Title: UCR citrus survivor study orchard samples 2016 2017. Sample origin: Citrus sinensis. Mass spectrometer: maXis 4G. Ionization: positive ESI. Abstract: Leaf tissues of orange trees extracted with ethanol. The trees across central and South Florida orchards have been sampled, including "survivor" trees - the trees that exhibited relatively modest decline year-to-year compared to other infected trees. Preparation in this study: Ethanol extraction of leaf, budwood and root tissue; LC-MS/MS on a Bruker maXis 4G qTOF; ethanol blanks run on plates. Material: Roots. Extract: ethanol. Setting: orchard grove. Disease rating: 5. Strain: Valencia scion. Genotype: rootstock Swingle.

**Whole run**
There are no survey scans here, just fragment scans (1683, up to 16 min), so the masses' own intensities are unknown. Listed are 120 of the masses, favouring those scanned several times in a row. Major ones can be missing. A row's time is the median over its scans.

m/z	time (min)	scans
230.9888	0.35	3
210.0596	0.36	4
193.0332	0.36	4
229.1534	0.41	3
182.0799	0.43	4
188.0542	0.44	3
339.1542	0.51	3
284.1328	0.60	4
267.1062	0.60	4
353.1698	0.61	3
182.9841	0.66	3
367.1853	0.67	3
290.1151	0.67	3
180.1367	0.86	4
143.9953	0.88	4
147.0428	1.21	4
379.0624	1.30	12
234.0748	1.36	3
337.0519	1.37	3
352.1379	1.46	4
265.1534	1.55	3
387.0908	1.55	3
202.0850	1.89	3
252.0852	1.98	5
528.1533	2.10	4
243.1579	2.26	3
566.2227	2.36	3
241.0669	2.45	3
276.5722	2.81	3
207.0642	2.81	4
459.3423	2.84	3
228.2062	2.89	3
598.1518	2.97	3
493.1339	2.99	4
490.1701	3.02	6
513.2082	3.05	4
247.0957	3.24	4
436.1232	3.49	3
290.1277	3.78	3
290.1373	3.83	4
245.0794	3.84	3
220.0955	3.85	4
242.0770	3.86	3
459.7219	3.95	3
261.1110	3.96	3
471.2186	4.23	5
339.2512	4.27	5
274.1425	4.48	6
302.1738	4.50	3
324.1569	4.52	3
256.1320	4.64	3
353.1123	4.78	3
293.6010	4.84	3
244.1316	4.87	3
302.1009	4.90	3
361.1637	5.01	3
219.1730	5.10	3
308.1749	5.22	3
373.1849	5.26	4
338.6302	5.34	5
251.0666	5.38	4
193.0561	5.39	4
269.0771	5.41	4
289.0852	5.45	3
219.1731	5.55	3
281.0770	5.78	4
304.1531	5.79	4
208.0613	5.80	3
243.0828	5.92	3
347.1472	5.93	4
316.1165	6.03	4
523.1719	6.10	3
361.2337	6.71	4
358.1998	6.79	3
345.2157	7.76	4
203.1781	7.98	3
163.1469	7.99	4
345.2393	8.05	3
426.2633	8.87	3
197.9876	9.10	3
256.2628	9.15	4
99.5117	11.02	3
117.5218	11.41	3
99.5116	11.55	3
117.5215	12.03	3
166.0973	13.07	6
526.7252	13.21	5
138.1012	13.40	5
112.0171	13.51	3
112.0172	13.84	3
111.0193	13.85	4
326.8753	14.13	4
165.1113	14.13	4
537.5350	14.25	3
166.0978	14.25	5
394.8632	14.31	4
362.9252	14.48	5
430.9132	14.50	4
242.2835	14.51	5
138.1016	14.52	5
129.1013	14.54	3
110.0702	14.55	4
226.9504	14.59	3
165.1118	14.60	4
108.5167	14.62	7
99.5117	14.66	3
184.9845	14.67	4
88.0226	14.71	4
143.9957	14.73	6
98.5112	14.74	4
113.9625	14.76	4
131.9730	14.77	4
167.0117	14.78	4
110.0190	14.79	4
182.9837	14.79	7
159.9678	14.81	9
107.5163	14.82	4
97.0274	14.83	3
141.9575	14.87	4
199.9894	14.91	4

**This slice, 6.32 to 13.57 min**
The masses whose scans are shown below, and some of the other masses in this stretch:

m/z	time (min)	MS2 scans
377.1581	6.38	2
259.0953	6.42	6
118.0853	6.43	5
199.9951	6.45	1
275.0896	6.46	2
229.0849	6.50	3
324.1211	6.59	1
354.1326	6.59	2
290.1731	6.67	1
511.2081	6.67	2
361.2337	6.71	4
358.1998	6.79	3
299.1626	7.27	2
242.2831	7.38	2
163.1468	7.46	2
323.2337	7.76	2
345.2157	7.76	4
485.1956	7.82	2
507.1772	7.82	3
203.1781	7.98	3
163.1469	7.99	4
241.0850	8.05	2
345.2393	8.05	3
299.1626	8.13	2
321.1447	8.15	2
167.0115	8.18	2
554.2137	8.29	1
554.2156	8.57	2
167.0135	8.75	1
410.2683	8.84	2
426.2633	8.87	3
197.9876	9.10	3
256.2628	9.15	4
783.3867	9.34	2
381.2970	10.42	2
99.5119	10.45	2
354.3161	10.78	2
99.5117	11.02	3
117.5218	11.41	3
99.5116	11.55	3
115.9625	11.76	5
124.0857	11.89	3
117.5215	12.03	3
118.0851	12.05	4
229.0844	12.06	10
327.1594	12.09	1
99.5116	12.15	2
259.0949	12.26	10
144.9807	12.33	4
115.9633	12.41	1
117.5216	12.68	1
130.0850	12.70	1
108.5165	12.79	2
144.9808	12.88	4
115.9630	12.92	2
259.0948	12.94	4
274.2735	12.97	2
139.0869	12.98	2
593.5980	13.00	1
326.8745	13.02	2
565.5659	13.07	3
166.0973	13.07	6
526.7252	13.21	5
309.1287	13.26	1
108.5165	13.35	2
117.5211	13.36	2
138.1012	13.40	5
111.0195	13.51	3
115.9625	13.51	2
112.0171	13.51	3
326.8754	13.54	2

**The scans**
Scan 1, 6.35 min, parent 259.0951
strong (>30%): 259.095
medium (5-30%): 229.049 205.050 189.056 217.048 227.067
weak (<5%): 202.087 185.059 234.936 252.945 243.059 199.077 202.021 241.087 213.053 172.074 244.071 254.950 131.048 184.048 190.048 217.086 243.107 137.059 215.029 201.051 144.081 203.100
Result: Ion C15H15O4+, likely [M+H]+ of C15H14O4; structure open.
Fragment ions:
- 259.095 precursor
- 229.049 C13H9O4+ (loss of C2H6)
- 227.067 C14H11O3+ (loss of CH4O)
- 217.048 C12H9O4+ (loss of C3H6)
- 213.053 C13H9O3+ (loss of C2H6O)
- 205.050 C11H9O4+ (loss of C4H6)
- 185.059 C12H9O2+ (loss of C3H6O2)
- 137.059 C8H9O2+
- 131.048 C9H7O+

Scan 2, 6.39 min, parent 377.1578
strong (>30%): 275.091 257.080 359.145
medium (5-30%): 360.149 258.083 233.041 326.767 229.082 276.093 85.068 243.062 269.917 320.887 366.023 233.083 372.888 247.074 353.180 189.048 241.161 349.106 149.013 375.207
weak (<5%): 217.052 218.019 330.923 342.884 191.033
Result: Composition C20H25O7+; not identified further. A better scan would help confirm this.
Fragment ions:
- 359.145 C20H23O6+ (loss of H2O)
- 275.091 C15H15O5+
- 257.080 C15H13O4+
- 247.074 C17H11O2+
- 243.062 C14H11O4+
- 233.041 C12H9O5+
- 191.033 C10H7O4+

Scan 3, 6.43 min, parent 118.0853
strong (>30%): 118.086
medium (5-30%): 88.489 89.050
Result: Best ion formula, uncertain: C5H12NO2+. A better scan would help confirm this.

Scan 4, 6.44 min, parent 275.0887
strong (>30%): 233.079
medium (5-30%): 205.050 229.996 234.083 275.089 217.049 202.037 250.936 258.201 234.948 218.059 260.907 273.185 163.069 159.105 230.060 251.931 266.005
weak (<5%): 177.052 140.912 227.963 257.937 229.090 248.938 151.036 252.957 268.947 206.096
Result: Ion C15H15O5+, likely [M+H]+ of C15H14O5; structure open. A better scan would help confirm this.
Fragment ions:
- 275.089 precursor
- 233.079 C13H13O4+ (loss of C2H2O)
- 217.049 C12H9O4+ (loss of C3H6O)
- 177.052 C10H9O3+ (loss of C5H6O2)

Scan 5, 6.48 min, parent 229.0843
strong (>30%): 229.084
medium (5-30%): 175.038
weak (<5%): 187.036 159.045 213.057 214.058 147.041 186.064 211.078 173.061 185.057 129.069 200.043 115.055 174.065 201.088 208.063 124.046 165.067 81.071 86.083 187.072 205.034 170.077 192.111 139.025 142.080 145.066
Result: Ion C14H13O3+, likely [M+H]+ of C14H12O3; structure open. Class: Coumarins and derivatives. A better scan would help confirm this.
Fragment ions:
- 229.084 precursor
- 187.036 C11H7O3+ (loss of C3H6)
- 185.057 C12H9O2+ (loss of C2H4O)
- 175.038 C10H7O3+ (loss of C4H6)
- 165.067 C13H9+ (loss of CH2O2 + H2O)
- 129.069 C10H9+
Possible structures for C14H12O3 [M+H]+ (probability):
- Seselin, CC1(C)C=Cc2c(ccc3ccc(=O)oc23)O1 0.08
- angenomalin, C=C(C)C1Cc2c(ccc3ccc(=O)oc23)O1 0.07
- something else 0.85

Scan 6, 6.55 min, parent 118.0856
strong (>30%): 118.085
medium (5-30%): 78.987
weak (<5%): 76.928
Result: Best ion formula, uncertain: C5H12NO2+. A better scan would help confirm this.

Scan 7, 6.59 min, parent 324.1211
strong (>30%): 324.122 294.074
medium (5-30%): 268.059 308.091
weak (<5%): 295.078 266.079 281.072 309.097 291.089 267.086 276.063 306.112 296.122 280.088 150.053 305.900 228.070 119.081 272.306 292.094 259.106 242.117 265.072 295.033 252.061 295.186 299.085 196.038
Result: Composition C19H18NO4+; not identified further. Class: Quinolines and derivatives.
Fragment ions:
- 324.122 precursor
- 308.091 C18H14NO4+ (loss of CH4)
- 306.112 C19H16NO3+ (loss of H2O)
- 294.074 C17H12NO4+ (loss of C2H6)
- 276.063 C17H10NO3+
- 268.059 C15H10NO4+ (loss of C4H8)
- 266.079 C16H12NO3+ (loss of C3H6O)
- 150.053 C8H8NO2+

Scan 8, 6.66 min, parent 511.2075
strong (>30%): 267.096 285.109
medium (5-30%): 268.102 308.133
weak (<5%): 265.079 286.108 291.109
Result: Best ion formula, uncertain: C30H32NaO6+.
Fragment ions:
- 267.096 C15H16NaO3+

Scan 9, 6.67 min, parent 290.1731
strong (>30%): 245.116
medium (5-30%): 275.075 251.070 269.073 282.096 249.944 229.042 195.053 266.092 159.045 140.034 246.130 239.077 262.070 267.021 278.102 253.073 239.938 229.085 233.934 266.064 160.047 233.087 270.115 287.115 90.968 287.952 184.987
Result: Composition C17H24NO3+; not identified further. A better scan would help confirm this. Some main peaks are unassigned, so the spectrum may be mixed.

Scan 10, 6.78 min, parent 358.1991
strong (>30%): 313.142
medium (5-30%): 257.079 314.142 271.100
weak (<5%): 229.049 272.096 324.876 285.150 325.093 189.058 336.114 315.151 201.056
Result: Best ion formula, uncertain: C21H28NO4+. A better scan would help confirm this.
Fragment ions:
- 313.142 C19H21O4+ (loss of C2H7N)
- 257.079 C15H13O4+
- 229.049 C13H9O4+

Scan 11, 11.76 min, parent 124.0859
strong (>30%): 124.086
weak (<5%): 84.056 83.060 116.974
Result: Best ion formula, uncertain: C6H10N3+. A better scan would help confirm this.
Fragment ions:
- 124.086 precursor
- 84.056 C3H6N3+ (loss of C3H4)
- 83.060 C4H7N2+ (loss of C2H3N)

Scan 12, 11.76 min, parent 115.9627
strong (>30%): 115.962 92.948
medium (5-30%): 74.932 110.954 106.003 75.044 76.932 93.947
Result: Reads as inorganic or metal-containing ion. A better scan would help confirm this.

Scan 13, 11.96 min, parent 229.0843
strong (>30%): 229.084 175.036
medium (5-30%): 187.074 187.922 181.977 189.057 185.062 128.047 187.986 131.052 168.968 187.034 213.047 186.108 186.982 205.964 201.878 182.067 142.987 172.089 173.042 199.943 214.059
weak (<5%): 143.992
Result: Composition C14H13O3+; not identified further. A better scan would help confirm this.

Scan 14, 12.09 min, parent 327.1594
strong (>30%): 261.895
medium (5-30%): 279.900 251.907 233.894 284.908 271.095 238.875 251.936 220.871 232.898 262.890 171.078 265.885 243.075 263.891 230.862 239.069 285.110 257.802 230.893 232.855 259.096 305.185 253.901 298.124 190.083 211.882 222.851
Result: Best ion formula, uncertain: C20H23O4+. Some main peaks are unassigned, so the spectrum may be mixed.

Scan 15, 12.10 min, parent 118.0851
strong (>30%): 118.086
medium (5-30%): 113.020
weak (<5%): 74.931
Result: Composition C5H12NO2+; not identified further. A better scan would help confirm this.

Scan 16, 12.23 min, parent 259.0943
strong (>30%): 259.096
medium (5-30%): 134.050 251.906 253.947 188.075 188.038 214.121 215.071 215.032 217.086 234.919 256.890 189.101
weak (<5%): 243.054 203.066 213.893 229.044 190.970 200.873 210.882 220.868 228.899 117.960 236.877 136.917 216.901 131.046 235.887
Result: Composition C15H15O4+; not identified further. A better scan would help confirm this.

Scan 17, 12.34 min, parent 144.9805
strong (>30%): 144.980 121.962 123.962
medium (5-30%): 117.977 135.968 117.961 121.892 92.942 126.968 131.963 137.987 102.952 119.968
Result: Best ion formula, uncertain: C2H7ClO3P+. A better scan would help confirm this.

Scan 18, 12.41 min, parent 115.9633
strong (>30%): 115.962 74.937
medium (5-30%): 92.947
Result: Reads as inorganic or metal-containing ion. A better scan would help confirm this.

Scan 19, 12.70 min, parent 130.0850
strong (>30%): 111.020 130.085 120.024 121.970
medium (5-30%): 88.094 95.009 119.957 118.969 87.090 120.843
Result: Best ion formula, uncertain: C6H12NO2+. A better scan would help confirm this. Some main peaks are unassigned, so the spectrum may be mixed.

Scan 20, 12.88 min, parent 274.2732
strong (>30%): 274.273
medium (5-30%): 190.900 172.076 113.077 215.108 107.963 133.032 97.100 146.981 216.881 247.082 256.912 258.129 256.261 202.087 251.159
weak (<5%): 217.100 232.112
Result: Best ion formula, uncertain: C16H36NO2+. A better scan would help confirm this.

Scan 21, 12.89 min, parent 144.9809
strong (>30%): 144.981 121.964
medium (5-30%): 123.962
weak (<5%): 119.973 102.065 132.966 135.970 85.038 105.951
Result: Reads as inorganic or metal-containing ion. A better scan would help confirm this.

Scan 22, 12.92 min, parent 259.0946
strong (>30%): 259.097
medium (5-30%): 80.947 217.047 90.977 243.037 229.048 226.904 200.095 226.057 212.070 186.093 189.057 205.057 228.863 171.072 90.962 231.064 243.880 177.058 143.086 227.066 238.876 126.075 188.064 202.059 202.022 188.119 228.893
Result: Composition C15H15O4+; not identified further. A better scan would help confirm this.

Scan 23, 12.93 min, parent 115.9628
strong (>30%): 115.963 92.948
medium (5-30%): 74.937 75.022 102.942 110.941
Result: Reads as inorganic or metal-containing ion. A better scan would help confirm this.

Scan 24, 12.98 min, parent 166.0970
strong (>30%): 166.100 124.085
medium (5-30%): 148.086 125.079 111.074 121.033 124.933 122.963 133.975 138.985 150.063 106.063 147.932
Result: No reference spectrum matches. Formula: undetermined. Mass differences fit H2O to 148.086, C2H2O to 124.085.

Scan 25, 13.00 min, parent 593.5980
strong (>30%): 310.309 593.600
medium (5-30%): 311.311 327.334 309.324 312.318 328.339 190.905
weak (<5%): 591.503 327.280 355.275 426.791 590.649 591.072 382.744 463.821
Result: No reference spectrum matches. Tentative formulas, best first: C38H77N2O2+ 0.33.

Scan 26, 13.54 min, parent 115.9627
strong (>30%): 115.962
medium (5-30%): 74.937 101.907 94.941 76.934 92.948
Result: Reads as inorganic or metal-containing ion. A better scan would help confirm this.

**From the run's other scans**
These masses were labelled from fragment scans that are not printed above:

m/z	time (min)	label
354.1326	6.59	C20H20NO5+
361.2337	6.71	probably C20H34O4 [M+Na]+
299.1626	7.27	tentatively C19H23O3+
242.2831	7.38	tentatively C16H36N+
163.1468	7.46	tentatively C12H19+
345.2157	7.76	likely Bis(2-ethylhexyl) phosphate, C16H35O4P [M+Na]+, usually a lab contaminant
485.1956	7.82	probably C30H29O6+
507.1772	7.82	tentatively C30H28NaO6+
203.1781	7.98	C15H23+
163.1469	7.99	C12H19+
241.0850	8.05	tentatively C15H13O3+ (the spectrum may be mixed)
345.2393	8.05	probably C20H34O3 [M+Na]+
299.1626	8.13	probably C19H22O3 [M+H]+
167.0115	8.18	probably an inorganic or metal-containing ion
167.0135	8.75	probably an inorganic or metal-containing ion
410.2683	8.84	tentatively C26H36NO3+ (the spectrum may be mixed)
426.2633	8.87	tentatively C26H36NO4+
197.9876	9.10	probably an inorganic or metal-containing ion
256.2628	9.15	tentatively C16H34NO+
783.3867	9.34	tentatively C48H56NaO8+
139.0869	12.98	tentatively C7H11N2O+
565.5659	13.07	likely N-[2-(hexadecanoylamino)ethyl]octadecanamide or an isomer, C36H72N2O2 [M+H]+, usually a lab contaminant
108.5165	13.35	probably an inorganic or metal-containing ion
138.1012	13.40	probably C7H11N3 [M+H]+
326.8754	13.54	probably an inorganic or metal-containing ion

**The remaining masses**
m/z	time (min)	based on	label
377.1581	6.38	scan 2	probably C20H25O7+
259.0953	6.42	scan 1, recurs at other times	probably C15H14O4 [M+H]+ (perhaps background, or a peak's tail)
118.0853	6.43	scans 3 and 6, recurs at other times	tentatively C5H12NO2+ (perhaps background, or a peak's tail)
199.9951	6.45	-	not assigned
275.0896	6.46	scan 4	probably C15H14O5 [M+H]+
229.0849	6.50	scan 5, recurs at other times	probably C14H12O3 [M+H]+ (perhaps background, or a peak's tail)
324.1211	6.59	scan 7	C19H18NO4+
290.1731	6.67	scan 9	probably C17H24NO3+ (the spectrum may be mixed)
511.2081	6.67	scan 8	tentatively C30H32NaO6+
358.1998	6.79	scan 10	tentatively C21H28NO4+
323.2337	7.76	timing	probably [M+H]+ of the molecule that gives 345.2157 (likely Bis(2-ethylhexyl) phosphate), usually a lab contaminant
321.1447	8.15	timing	probably [M+Na]+ of the molecule that gives 299.1626 (C19H22O3)
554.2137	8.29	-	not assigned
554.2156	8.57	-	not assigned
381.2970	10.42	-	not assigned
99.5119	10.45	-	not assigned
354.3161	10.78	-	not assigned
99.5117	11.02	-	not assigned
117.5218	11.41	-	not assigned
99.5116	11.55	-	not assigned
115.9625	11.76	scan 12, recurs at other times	probably an inorganic or metal-containing ion (perhaps background, or a peak's tail)
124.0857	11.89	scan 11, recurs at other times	tentatively C6H10N3+ (perhaps background, or a peak's tail)
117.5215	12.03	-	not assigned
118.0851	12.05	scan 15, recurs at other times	probably C5H12NO2+ (perhaps background, or a peak's tail)
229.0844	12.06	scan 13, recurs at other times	probably C14H13O3+ (perhaps background, or a peak's tail)
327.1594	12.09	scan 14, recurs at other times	tentatively C20H23O4+ (the spectrum may be mixed) (perhaps background, or a peak's tail)
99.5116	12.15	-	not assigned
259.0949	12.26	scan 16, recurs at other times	probably C15H15O4+ (perhaps background, or a peak's tail)
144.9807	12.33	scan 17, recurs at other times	tentatively C2H7ClO3P+ (perhaps background, or a peak's tail)
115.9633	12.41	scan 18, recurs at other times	probably an inorganic or metal-containing ion (perhaps background, or a peak's tail)
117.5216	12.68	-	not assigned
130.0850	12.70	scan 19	tentatively C6H12NO2+ (the spectrum may be mixed)
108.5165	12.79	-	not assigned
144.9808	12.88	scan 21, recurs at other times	probably an inorganic or metal-containing ion (perhaps background, or a peak's tail)
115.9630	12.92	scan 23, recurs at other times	probably an inorganic or metal-containing ion (perhaps background, or a peak's tail)
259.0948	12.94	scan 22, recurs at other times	probably C15H15O4+ (perhaps background, or a peak's tail)
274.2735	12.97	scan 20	tentatively C16H36NO2+
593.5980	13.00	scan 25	not assigned
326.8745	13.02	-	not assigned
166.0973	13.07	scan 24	not assigned
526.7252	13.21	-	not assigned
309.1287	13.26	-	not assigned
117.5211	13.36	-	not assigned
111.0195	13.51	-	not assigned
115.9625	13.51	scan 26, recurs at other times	probably an inorganic or metal-containing ion (perhaps background, or a peak's tail)
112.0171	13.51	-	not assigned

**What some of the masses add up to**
- At 7.76 min, 2 masses probably come from one molecule, likely Bis(2-ethylhexyl) phosphate (C16H35O4P), usually a lab contaminant: 345.2157 [M+Na]+ and 323.2337 [M+H]+.
- At 8.13 min, 2 masses probably come from one molecule, C19H22O3: 299.1626 [M+H]+ and 321.1447 [M+Na]+.